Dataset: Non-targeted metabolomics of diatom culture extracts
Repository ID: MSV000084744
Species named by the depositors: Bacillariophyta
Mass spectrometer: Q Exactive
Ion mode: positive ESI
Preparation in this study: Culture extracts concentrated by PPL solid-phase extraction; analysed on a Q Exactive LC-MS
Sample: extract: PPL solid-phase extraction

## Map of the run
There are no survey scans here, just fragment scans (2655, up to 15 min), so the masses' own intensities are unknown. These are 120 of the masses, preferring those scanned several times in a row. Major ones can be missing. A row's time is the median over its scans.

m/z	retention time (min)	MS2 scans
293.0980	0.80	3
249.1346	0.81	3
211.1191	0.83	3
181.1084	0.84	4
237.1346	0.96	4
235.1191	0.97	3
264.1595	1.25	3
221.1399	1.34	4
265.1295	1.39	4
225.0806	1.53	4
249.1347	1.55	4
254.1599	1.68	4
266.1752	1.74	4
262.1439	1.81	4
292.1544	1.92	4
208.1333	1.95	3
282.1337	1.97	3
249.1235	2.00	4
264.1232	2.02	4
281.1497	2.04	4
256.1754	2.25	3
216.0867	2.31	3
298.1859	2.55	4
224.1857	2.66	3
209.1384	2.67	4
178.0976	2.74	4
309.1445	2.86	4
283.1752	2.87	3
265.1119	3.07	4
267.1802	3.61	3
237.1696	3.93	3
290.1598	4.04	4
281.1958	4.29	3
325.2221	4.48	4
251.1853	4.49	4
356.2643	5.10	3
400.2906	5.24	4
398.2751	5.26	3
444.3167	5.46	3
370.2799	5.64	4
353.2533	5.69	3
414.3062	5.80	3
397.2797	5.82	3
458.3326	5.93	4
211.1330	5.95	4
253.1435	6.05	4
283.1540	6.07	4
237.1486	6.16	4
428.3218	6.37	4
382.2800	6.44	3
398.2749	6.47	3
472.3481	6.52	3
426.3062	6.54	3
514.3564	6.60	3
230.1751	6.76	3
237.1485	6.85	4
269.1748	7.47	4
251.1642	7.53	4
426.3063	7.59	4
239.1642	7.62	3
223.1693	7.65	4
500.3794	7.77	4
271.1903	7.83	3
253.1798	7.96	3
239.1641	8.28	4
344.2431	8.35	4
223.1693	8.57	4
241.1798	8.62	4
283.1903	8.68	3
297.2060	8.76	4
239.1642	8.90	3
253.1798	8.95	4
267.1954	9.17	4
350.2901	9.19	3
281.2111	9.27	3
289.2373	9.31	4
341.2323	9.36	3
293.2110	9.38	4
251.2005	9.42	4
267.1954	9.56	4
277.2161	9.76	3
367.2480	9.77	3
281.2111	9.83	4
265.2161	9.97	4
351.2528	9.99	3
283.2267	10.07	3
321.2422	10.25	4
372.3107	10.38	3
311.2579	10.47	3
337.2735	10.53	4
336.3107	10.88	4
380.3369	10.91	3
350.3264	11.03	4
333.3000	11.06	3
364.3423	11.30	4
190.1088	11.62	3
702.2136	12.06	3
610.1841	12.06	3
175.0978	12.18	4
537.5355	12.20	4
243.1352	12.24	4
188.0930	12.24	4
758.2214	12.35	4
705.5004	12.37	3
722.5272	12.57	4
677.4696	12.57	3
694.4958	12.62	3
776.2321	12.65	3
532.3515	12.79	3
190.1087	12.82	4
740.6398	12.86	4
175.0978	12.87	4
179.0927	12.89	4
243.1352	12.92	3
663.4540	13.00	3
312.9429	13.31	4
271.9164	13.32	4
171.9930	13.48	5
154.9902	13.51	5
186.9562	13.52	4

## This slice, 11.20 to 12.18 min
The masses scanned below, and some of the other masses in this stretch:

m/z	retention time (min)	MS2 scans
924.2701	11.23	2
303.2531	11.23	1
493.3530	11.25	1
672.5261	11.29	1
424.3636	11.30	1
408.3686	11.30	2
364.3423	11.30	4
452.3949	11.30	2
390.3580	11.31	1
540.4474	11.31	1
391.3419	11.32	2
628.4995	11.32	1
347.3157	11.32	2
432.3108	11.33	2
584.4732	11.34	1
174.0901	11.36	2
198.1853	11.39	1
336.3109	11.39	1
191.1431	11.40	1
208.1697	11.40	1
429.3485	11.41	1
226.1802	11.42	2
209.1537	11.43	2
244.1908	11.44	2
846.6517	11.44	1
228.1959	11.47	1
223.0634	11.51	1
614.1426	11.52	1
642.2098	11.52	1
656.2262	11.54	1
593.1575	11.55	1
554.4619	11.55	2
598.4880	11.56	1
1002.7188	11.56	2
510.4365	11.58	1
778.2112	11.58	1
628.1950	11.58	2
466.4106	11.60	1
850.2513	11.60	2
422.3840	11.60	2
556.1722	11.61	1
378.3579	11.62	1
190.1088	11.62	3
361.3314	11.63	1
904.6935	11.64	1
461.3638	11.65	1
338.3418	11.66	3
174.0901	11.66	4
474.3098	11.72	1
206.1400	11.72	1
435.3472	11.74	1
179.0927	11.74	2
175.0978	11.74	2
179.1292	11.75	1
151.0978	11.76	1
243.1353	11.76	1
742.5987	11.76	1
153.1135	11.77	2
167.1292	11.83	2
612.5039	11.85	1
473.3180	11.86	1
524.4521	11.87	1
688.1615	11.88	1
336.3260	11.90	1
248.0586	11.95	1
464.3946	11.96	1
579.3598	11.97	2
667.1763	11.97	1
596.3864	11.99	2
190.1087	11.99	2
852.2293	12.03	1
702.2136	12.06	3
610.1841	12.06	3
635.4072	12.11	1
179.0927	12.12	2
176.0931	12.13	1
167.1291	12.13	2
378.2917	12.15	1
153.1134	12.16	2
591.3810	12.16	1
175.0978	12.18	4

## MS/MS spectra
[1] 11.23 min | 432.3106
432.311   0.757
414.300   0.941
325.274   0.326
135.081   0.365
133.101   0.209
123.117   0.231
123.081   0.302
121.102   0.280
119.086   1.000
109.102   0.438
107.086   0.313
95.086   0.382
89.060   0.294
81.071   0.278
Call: Ion formula C26H42NO4+; adduct and structure open.
Peaks:
- 81.071 = C6H9+
- 95.086 = C7H11+
- 107.086 = C8H11+
- 109.102 = C8H13+
- 119.086 = C9H11+
- 123.117 = C9H15+
- 133.101 = C10H13+
- 135.081 = C9H11O+
- 325.274 = C20H37O3+
- 414.300 = C26H40NO3+ (loss of H2O)
- 432.311 = C26H42NO4+ precursor

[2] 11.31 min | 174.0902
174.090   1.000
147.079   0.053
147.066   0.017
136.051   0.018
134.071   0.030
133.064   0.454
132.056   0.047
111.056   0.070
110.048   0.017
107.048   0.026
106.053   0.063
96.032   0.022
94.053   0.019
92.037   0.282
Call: Precursor loses HCN to 147.079. Fragments with one fitting formula: 134.071 C7H8N3+, 132.056 C7H6N3+. Formula: undetermined. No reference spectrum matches.

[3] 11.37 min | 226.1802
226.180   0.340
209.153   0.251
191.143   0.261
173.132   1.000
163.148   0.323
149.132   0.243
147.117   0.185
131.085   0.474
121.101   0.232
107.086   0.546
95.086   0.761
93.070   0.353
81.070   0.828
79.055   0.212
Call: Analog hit: Brassylic acid | O=C(O)CCCCCCCCCCCC(=O)O | [M+H-H2O]+ | delta -0.9840 | +HN -O. (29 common, 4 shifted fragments) Ion formula C13H24NO2+. Suggests O replaced by NH (such as acid to amide). The scaffold is a hypothesis.
Peaks:
- 79.055 = C6H7+
- 81.070 = C6H9+
- 93.070 = C7H9+
- 95.086 = C7H11+
- 107.086 = C8H11+
- 131.085 = C10H11+
- 147.117 = C11H15+
- 149.132 = C11H17+ (loss of C2H7NO2)
- 163.148 = C12H19+ (loss of CH5NO2)
- 173.132 = C13H17+ (loss of 2 H2O + NH3)
- 191.143 = C13H19O+ (loss of H2O + NH3)
- 209.153 = C13H21O2+ (loss of NH3)
- 226.180 = C13H24NO2+ precursor

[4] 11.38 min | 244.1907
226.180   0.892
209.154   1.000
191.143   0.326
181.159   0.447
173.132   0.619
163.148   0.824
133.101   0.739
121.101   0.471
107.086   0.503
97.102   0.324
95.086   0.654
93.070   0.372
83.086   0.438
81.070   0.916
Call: Ion formula C13H26NO3+; adduct and structure open.
Chance of each structure for C13H25NO3 [M+H]+:
- 0.13 13-amino-13-oxotridecanoic acid, NC(=O)CCCCCCCCCCCC(=O)O (in silico)
- 0.87 none of these
Peaks:
- 81.070 = C6H9+
- 83.086 = C6H11+
- 93.070 = C7H9+
- 95.086 = C7H11+
- 97.102 = C7H13+
- 107.086 = C8H11+
- 133.101 = C10H13+
- 163.148 = C12H19+
- 173.132 = C13H17+
- 181.159 = C12H21O+ (loss of CH5NO2)
- 191.143 = C13H19O+ (loss of 2 H2O + NH3)
- 209.154 = C13H21O2+ (loss of H2O + NH3)
- 226.180 = C13H24NO2+ (loss of H2O)

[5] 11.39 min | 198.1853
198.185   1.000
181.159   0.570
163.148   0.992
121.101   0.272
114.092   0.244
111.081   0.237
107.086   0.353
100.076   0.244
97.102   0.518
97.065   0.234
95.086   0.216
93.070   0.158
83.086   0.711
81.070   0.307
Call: Level 3: related to the [M+H-H2O]+ ion of 3-hydroxylauric acid, CCCCCCCCCC(O)CC(=O)O, with +HN -O (-0.9840 Da). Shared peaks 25, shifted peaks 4. That gives C12H24NO+. Suggests O replaced by NH (such as acid to amide).
Peaks:
- 81.070 = C6H9+
- 83.086 = C6H11+
- 93.070 = C7H9+
- 95.086 = C7H11+
- 97.065 = C6H9O+
- 97.102 = C7H13+
- 100.076 = C5H10NO+ (loss of C7H14)
- 107.086 = C8H11+
- 111.081 = C7H11O+ (loss of C5H13N)
- 114.092 = C6H12NO+ (loss of C6H12)
- 163.148 = C12H19+ (loss of H2O + NH3)
- 181.159 = C12H21O+ (loss of NH3)
- 198.185 = C12H24NO+ precursor

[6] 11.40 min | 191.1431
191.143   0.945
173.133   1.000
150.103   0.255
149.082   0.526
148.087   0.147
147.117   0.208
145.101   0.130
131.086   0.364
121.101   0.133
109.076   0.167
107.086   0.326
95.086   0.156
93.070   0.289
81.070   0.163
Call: Ion formula C13H19O+; adduct and structure open.
Peaks:
- 81.070 = C6H9+
- 93.070 = C7H9+ (loss of C6H10O)
- 95.086 = C7H11+ (loss of C6H8O)
- 107.086 = C8H11+ (loss of C5H8O)
- 131.086 = C10H11+ (loss of C3H8O)
- 145.101 = C11H13+ (loss of C2H6O)
- 147.117 = C11H15+ (loss of C2H4O)
- 173.133 = C13H17+ (loss of H2O)
- 191.143 = C13H19O+ precursor

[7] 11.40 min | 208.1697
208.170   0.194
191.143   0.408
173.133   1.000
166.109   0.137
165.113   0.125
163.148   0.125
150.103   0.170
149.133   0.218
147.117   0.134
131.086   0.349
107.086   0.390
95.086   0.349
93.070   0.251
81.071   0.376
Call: Ion formula C13H22NO+; adduct and structure open.
Peaks:
- 81.071 = C6H9+
- 93.070 = C7H9+
- 95.086 = C7H11+
- 107.086 = C8H11+
- 131.086 = C10H11+
- 147.117 = C11H15+ (loss of C2H7NO)
- 149.133 = C11H17+ (loss of C2H5NO)
- 163.148 = C12H19+ (loss of CH3NO)
- 173.133 = C13H17+ (loss of H2O + NH3)
- 191.143 = C13H19O+ (loss of NH3)
- 208.170 = C13H22NO+ precursor

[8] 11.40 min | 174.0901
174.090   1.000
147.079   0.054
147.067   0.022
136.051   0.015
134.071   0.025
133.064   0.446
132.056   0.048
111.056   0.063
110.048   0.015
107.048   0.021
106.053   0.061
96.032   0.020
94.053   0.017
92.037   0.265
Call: Precursor loses HCN to 147.079. Fragments with one fitting formula: 134.071 C7H8N3+, 132.056 C7H6N3+. Formula: undetermined. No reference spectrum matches.

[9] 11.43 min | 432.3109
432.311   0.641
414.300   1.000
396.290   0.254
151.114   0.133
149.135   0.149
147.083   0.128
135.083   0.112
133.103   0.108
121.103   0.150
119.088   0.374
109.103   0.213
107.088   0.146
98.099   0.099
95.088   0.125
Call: Ion formula C26H42NO4+; adduct and structure open. A better scan would help confirm this.

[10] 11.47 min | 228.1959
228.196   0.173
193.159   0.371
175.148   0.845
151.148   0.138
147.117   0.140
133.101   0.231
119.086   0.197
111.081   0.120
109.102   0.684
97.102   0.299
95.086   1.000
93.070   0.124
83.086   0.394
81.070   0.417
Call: Ion formula C13H26NO2+; adduct and structure open. Likely class: Fatty Acyls.
Peaks:
- 81.070 = C6H9+
- 83.086 = C6H11+
- 93.070 = C7H9+
- 95.086 = C7H11+
- 97.102 = C7H13+
- 109.102 = C8H13+
- 111.081 = C7H11O+
- 119.086 = C9H11+
- 133.101 = C10H13+
- 147.117 = C11H15+
- 151.148 = C11H19+ (loss of C2H7NO2)
- 175.148 = C13H19+ (loss of 2 H2O + NH3)
- 193.159 = C13H21O+ (loss of H2O + NH3)
- 228.196 = C13H26NO2+ precursor

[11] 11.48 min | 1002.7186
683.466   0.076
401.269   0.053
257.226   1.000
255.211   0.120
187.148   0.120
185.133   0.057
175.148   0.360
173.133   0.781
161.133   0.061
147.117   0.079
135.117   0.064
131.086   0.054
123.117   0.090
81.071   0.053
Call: Ion formula probably C65H96NO7+.
Peaks:
- 81.071 = C6H9+
- 123.117 = C9H15+
- 131.086 = C10H11+
- 135.117 = C10H15+
- 147.117 = C11H15+
- 161.133 = C12H17+
- 173.133 = C13H17+
- 175.148 = C13H19+
- 185.133 = C14H17+
- 187.148 = C14H19+
- 255.211 = C19H27+
- 257.226 = C19H29+
- 401.269 = C25H37O4+

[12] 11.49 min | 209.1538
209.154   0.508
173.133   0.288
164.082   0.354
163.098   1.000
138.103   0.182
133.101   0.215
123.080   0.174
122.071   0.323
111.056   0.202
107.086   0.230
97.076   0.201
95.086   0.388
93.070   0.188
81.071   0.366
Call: Ion formula C13H21O2+; adduct and structure open.
Peaks:
- 81.071 = C6H9+
- 93.070 = C7H9+
- 95.086 = C7H11+
- 107.086 = C8H11+
- 133.101 = C10H13+ (loss of C3H8O2)
- 173.133 = C13H17+ (loss of 2 H2O)
- 209.154 = C13H21O2+ precursor

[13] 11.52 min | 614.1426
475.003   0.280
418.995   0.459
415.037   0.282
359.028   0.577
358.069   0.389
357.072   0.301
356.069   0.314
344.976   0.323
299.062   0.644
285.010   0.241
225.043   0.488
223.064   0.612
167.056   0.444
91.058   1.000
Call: Formula: undetermined. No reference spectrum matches.

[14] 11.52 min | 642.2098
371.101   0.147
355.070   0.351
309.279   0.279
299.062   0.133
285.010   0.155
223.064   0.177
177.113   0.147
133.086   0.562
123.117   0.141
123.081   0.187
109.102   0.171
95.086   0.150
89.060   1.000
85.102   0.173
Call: Fragments with one fitting formula: 133.086 C6H13O3+, 123.117 C9H15+, 109.102 C8H13+, 95.086 C7H11+, 89.060 C4H9O2+, 85.102 C6H13+. Formula: undetermined. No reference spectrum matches.

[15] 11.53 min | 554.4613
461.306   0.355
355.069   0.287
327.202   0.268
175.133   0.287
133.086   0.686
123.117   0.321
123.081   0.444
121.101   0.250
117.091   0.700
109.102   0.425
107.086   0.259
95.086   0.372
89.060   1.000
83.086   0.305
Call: C29H64NO8+; most likely C29H60O8 as [M+NH4]+. No structure assigned. Likely class: Organooxygen compounds. A better scan would help confirm this.
Chance of each structure for C29H60O8 [M+NH4]+:
- 0.39 CCCCCCCCCCCCCCCOCCOCCOCCOCCOCCOCCOCCO
- 0.61 none of these
Peaks:
- 83.086 = C6H11+
- 95.086 = C7H11+
- 107.086 = C8H11+
- 109.102 = C8H13+
- 117.091 = C6H13O2+
- 123.117 = C9H15+
- 175.133 = C9H19O3+
- 327.202 = C14H31O8+

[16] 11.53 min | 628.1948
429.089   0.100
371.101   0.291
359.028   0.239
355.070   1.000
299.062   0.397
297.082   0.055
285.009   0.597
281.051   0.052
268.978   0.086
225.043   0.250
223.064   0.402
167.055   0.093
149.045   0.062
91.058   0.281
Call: Likely siloxane background ion.

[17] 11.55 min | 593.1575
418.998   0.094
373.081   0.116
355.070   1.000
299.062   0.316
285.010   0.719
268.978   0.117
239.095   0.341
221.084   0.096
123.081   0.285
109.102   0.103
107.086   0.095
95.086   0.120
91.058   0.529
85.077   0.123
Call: Likely siloxane background ion.

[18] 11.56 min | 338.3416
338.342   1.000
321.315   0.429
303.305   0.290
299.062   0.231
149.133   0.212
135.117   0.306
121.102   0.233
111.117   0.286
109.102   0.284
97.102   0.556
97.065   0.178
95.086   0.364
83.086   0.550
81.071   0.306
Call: C22H44NO+; most likely C22H43NO as [M+H]+. No structure assigned. Likely class: Fatty Acyls.
Peaks:
- 81.071 = C6H9+
- 83.086 = C6H11+
- 95.086 = C7H11+
- 97.065 = C6H9O+
- 97.102 = C7H13+
- 109.102 = C8H13+
- 111.117 = C8H15+
- 135.117 = C10H15+
- 149.133 = C11H17+
- 303.305 = C22H39+ (loss of H2O + NH3)
- 321.315 = C22H41O+ (loss of NH3)
- 338.342 = C22H44NO+ precursor

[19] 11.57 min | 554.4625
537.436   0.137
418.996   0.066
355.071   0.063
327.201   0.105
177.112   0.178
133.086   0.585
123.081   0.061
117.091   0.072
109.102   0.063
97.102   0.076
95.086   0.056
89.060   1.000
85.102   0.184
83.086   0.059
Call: C29H64NO8+; most likely C29H60O8 as [M+NH4]+. No structure assigned. Likely class: Organooxygen compounds.
Chance of each structure for C29H60O8 [M+NH4]+:
- 0.48 CCCCCCCCCCCCCCCOCCOCCOCCOCCOCCOCCOCCO
- 0.52 none of these
Peaks:
- 83.086 = C6H11+
- 85.102 = C6H13+
- 95.086 = C7H11+
- 97.102 = C7H13+
- 109.102 = C8H13+
- 117.091 = C6H13O2+
- 327.201 = C14H31O8+
- 537.436 = C29H61O8+ (loss of NH3)

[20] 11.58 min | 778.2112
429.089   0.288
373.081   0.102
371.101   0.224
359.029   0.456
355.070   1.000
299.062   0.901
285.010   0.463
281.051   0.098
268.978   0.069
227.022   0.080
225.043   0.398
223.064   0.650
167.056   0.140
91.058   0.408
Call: Likely siloxane background ion.

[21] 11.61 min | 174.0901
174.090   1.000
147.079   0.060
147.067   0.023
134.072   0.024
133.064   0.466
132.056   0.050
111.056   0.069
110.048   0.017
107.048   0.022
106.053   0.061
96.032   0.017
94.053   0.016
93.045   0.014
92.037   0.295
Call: Precursor loses HCN to 147.079. Fragments with one fitting formula: 134.072 C7H8N3+, 132.056 C7H6N3+. Formula: undetermined. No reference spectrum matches.

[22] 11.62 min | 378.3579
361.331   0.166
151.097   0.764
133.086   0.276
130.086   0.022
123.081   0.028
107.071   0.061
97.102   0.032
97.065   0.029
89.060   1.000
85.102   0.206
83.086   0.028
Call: [M+NH4]+ of C21H44O4; a weak lead is 2-[2-(2-pentadecoxyethoxy)ethoxy]ethanol, CCCCCCCCCCCCCCCOCCOCCOCCO or something close to it. Likely class: Organooxygen compounds.
Peaks:
- 85.102 = C6H13+
- 107.071 = C4H11O3+
- 151.097 = C6H15O4+
- 361.331 = C21H45O4+ (loss of NH3)

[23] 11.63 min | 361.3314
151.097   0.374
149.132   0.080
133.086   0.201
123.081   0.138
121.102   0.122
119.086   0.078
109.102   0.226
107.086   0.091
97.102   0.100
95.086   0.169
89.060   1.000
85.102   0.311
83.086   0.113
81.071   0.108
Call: Elutes with scan 22, and together they fit one molecule, C21H44O4, as [M+NH4]+ there and [M+H]+ here. So this ion is probably C21H45O4+.
Peaks:
- 81.071 = C6H9+
- 83.086 = C6H11+
- 85.102 = C6H13+
- 95.086 = C7H11+
- 97.102 = C7H13+
- 107.086 = C8H11+
- 109.102 = C8H13+
- 119.086 = C9H11+
- 149.132 = C11H17+
- 151.097 = C6H15O4+

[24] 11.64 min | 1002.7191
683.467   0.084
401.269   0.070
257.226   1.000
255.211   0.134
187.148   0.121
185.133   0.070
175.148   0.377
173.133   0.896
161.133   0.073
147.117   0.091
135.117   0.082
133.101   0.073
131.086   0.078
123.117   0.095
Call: Ion formula probably C65H96NO7+.
Peaks:
- 123.117 = C9H15+
- 131.086 = C10H11+
- 133.101 = C10H13+
- 135.117 = C10H15+
- 147.117 = C11H15+
- 161.133 = C12H17+
- 173.133 = C13H17+
- 175.148 = C13H19+
- 185.133 = C14H17+
- 187.148 = C14H19+
- 255.211 = C19H27+
- 257.226 = C19H29+
- 401.269 = C25H37O4+
- 683.467 = C45H63O5+

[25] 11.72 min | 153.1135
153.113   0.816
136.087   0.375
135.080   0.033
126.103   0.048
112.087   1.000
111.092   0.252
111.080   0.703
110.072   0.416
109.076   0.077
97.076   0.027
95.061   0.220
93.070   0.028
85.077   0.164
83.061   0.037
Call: Ion formula C7H13N4+; adduct and structure open.
Peaks:
- 85.077 = C4H9N2+ (loss of C3H4N2)
- 95.061 = C5H7N2+ (loss of C2H6N2)
- 109.076 = C6H9N2+ (loss of CH4N2)
- 110.072 = C5H8N3+ (loss of C2H5N)
- 111.092 = C6H11N2+ (loss of CH2N2)
- 112.087 = C5H10N3+ (loss of C2H3N)
- 126.103 = C6H12N3+ (loss of HCN)
- 136.087 = C7H10N3+ (loss of NH3)
- 153.113 = C7H13N4+ precursor

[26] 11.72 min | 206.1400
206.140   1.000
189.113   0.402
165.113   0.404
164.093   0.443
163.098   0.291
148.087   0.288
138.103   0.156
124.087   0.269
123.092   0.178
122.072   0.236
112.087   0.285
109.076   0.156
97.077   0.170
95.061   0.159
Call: Ion formula C10H16N5+; adduct and structure open.
Peaks:
- 95.061 = C5H7N2+
- 97.077 = C5H9N2+
- 109.076 = C6H9N2+ (loss of C4H7N3)
- 112.087 = C5H10N3+ (loss of C5H6N2)
- 122.072 = C6H8N3+ (loss of C4H8N2)
- 124.087 = C6H10N3+ (loss of C4H6N2)
- 138.103 = C7H12N3+ (loss of C3H4N2)
- 148.087 = C8H10N3+ (loss of C2H6N2)
- 163.098 = C8H11N4+ (loss of C2H5N)
- 164.093 = C7H10N5+ (loss of C3H6)
- 165.113 = C8H13N4+ (loss of C2H3N)
- 189.113 = C10H13N4+ (loss of NH3)
- 206.140 = C10H16N5+ precursor

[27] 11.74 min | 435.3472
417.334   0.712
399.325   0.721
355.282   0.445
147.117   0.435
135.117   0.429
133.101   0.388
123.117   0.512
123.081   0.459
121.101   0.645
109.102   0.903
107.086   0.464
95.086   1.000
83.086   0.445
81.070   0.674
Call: Ion formula C27H47O4+; adduct and structure open.
Chance of each structure for C27H46O4 [M+H]+:
- 0.04 CC(C)CCCC(C)C1CCC2C3OC(=O)CC4C(O)C(O)CCC4(C)C3CCC12C
- 0.04 CC(C)CCCC(C)C1CCC2C3CCC(CC(=O)O)C(C)(CC(=O)O)C3CCC12C
- 0.03 CC(C)CCCC(C)C1CCC2C3CC(=O)OC(C)(CCCCC(=O)O)C3CCC12C
- 0.89 none of these
Peaks:
- 81.070 = C6H9+
- 83.086 = C6H11+
- 95.086 = C7H11+
- 107.086 = C8H11+
- 109.102 = C8H13+
- 123.117 = C9H15+
- 133.101 = C10H13+
- 135.117 = C10H15+
- 147.117 = C11H15+

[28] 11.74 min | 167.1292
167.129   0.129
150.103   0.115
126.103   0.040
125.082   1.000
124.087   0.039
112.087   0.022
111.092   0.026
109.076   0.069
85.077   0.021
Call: C8H15N4+; most likely C8H14N4 as [M+H]+. No structure assigned.
Peaks:
- 109.076 = C6H9N2+ (loss of C2H6N2)
- 125.082 = C5H9N4+ (loss of C3H6)
- 150.103 = C8H12N3+ (loss of NH3)
- 167.129 = C8H15N4+ precursor

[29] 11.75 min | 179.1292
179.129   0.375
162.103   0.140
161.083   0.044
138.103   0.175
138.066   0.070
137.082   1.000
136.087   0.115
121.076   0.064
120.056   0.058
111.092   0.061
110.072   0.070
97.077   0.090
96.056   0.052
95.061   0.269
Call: Ion formula C9H15N4+; adduct and structure open.
Peaks:
- 95.061 = C5H7N2+ (loss of C4H8N2)
- 96.056 = C4H6N3+ (loss of C5H9N)
- 97.077 = C5H9N2+ (loss of C4H6N2)
- 110.072 = C5H8N3+ (loss of C4H7N)
- 111.092 = C6H11N2+ (loss of C3H4N2)
- 120.056 = C6H6N3+ (loss of C3H9N)
- 121.076 = C7H9N2+ (loss of C2H6N2)
- 136.087 = C7H10N3+ (loss of C2H5N)
- 137.082 = C6H9N4+ (loss of C3H6)
- 138.103 = C7H12N3+ (loss of C2H3N)
- 162.103 = C9H12N3+ (loss of NH3)
- 179.129 = C9H15N4+ precursor

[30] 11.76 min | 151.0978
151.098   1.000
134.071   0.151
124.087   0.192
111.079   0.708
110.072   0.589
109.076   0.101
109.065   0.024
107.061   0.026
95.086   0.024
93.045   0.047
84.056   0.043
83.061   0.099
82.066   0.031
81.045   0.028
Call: Ion formula C7H11N4+; adduct and structure open.
Peaks:
- 82.066 = C5H8N+ (loss of C2H3N3)
- 83.061 = C4H7N2+ (loss of C3H4N2)
- 84.056 = C3H6N3+ (loss of C4H5N)
- 93.045 = C5H5N2+ (loss of C2H6N2)
- 109.076 = C6H9N2+ (loss of CH2N2)
- 110.072 = C5H8N3+ (loss of C2H3N)
- 124.087 = C6H10N3+ (loss of HCN)
- 134.071 = C7H8N3+ (loss of NH3)
- 151.098 = C7H11N4+ precursor

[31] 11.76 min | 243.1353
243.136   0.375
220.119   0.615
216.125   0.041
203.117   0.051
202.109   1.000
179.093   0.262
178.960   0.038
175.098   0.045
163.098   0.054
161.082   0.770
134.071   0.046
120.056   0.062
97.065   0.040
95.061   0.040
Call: Ion formula C12H15N6+; adduct and structure open. Another ion of the same compound would help confirm this.
Peaks:
- 120.056 = C6H6N3+
- 134.071 = C7H8N3+
- 161.082 = C8H9N4+ (loss of C4H6N2)
- 163.098 = C8H11N4+ (loss of C4H4N2)
- 175.098 = C9H11N4+ (loss of C3H4N2)
- 202.109 = C10H12N5+ (loss of C2H3N)
- 216.125 = C11H14N5+ (loss of HCN)
- 243.136 = C12H15N6+ precursor

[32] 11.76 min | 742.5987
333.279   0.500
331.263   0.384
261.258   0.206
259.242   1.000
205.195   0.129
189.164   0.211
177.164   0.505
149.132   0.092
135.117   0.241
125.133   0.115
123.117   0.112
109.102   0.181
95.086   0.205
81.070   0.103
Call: C46H80NO6+; most likely C46H76O6 as [M+NH4]+. No structure assigned.
Peaks:
- 81.070 = C6H9+
- 95.086 = C7H11+
- 109.102 = C8H13+
- 123.117 = C9H15+
- 125.133 = C9H17+
- 135.117 = C10H15+
- 149.132 = C11H17+
- 177.164 = C13H21+
- 189.164 = C14H21+
- 205.195 = C15H25+
- 259.242 = C19H31+
- 261.258 = C19H33+
- 331.263 = C22H35O2+
- 333.279 = C22H37O2+

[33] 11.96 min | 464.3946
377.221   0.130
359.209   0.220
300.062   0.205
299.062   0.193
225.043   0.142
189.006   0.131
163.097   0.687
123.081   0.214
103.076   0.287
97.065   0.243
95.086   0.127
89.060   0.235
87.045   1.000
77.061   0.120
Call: Ion formula probably C25H54NO6+.
Peaks:
- 77.061 = C3H9O2+
- 87.045 = C4H7O2+
- 95.086 = C7H11+
- 97.065 = C6H9O+
- 103.076 = C5H11O2+
- 163.097 = C7H15O4+

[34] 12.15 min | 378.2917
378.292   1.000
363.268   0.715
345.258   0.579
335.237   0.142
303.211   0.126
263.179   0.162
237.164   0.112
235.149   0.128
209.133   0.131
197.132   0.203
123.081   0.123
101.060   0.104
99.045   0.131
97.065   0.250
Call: Fragments with one fitting formula: 101.060 C5H9O2+, 99.045 C5H7O2+, 97.065 C6H9O+. Formula: undetermined. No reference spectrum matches.

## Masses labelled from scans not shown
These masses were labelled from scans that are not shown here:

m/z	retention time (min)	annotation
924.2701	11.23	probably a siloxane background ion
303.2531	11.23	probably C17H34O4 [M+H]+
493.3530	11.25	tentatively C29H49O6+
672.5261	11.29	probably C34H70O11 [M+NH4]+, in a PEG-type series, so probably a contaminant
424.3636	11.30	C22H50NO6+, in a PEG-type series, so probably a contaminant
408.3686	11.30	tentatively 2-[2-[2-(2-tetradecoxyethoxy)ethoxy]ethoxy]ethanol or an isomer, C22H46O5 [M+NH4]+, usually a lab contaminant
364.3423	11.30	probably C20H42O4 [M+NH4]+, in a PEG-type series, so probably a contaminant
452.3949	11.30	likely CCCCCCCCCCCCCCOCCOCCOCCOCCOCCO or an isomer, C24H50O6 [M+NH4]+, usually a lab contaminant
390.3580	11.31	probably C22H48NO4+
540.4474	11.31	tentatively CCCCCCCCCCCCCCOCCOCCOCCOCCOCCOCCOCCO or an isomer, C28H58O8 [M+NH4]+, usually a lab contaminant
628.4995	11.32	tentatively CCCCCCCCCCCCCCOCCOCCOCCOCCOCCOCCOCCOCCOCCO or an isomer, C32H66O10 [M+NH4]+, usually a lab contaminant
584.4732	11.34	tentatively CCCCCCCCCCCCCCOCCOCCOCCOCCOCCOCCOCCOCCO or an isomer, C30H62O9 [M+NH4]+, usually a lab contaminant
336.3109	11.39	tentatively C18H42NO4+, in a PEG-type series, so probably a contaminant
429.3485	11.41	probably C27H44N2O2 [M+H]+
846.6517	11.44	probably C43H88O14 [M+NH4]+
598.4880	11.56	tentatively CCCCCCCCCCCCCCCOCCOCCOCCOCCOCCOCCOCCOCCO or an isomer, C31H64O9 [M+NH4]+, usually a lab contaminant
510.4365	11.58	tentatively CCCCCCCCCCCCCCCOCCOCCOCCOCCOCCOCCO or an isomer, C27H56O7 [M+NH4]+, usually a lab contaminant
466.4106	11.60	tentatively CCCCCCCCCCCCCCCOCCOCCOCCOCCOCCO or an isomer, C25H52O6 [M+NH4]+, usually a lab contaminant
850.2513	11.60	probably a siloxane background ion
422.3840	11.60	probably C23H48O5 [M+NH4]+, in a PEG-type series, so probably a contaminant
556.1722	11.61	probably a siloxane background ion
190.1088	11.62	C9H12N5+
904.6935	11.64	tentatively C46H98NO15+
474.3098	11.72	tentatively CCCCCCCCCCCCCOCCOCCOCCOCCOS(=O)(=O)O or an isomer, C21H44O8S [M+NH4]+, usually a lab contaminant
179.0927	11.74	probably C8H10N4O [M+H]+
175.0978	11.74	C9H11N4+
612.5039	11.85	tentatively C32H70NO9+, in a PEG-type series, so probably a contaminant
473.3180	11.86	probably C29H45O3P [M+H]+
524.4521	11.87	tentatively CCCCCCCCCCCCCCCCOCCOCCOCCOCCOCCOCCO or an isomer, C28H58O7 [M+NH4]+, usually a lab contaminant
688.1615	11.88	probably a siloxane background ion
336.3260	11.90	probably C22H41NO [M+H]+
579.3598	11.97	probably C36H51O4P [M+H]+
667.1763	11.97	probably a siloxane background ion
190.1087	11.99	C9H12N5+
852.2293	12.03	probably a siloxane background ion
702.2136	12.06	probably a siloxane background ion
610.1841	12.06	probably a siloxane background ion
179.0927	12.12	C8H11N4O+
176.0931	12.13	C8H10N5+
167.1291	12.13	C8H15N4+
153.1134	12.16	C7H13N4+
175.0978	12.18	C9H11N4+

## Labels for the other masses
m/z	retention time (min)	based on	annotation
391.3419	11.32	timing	probably [M+H]+ of the molecule that gives 408.3686 (C22H46O5), usually a lab contaminant
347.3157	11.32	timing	probably [M+H]+ of the molecule that gives 364.3423 (C20H42O4), in a PEG-type series, so probably a contaminant
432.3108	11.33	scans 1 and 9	C26H42NO4+
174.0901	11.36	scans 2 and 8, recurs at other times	unknown (perhaps background, or a peak's tail)
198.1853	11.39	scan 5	C12H24NO+
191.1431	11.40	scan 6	C13H19O+
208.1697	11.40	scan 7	C13H22NO+
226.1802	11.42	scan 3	C13H24NO2+
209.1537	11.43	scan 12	C13H21O2+
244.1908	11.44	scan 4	C13H26NO3+
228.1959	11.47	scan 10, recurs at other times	C13H26NO2+ (perhaps background, or a peak's tail)
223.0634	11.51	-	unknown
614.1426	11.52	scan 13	unknown
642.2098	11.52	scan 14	unknown
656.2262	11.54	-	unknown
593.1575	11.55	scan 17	probably a siloxane background ion
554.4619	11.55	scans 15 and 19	probably C29H60O8 [M+NH4]+, in a PEG-type series, so probably a contaminant
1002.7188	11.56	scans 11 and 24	tentatively C65H96NO7+
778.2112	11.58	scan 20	probably a siloxane background ion
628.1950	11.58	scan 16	probably a siloxane background ion
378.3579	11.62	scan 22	tentatively 2-[2-(2-pentadecoxyethoxy)ethoxy]ethanol or an isomer, C21H44O4 [M+NH4]+, usually a lab contaminant
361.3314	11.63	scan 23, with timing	probably [M+H]+ of the molecule that gives 378.3579 (tentatively 2-[2-(2-pentadecoxyethoxy)ethoxy]ethanol or an isomer), usually a lab contaminant
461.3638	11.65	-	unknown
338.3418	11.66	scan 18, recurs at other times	probably C22H43NO [M+H]+ (perhaps background, or a peak's tail)
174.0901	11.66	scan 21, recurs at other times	unknown (perhaps background, or a peak's tail)
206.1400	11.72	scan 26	C10H16N5+
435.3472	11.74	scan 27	C27H47O4+
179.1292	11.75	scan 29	C9H15N4+
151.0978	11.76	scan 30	C7H11N4+
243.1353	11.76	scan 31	probably C12H15N6+
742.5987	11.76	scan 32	probably C46H76O6 [M+NH4]+
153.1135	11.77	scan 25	C7H13N4+
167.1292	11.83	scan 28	probably C8H14N4 [M+H]+
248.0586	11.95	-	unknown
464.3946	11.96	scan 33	tentatively C25H54NO6+
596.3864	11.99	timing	probably [M+NH4]+ of the molecule that gives 579.3598 (C36H51O4P)
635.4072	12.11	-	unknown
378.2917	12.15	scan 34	unknown
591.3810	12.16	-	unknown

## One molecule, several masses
- At 11.30 min, 2 masses probably come from one molecule, tentatively 2-[2-[2-(2-tetradecoxyethoxy)ethoxy]ethoxy]ethanol or an isomer (C22H46O5), usually a lab contaminant: 408.3686 [M+NH4]+ and 391.3419 [M+H]+.
- At 11.30 min, 2 masses probably come from one molecule, C20H42O4, in a PEG-type series, so probably a contaminant: 364.3423 [M+NH4]+ and 347.3157 [M+H]+.
- At 11.62 min, 2 masses probably come from one molecule, tentatively 2-[2-(2-pentadecoxyethoxy)ethoxy]ethanol or an isomer (C21H44O4), usually a lab contaminant: 378.3579 [M+NH4]+ and 361.3314 [M+H]+.
- At 11.97 min, 2 masses probably come from one molecule, C36H51O4P: 579.3598 [M+H]+ and 596.3864 [M+NH4]+.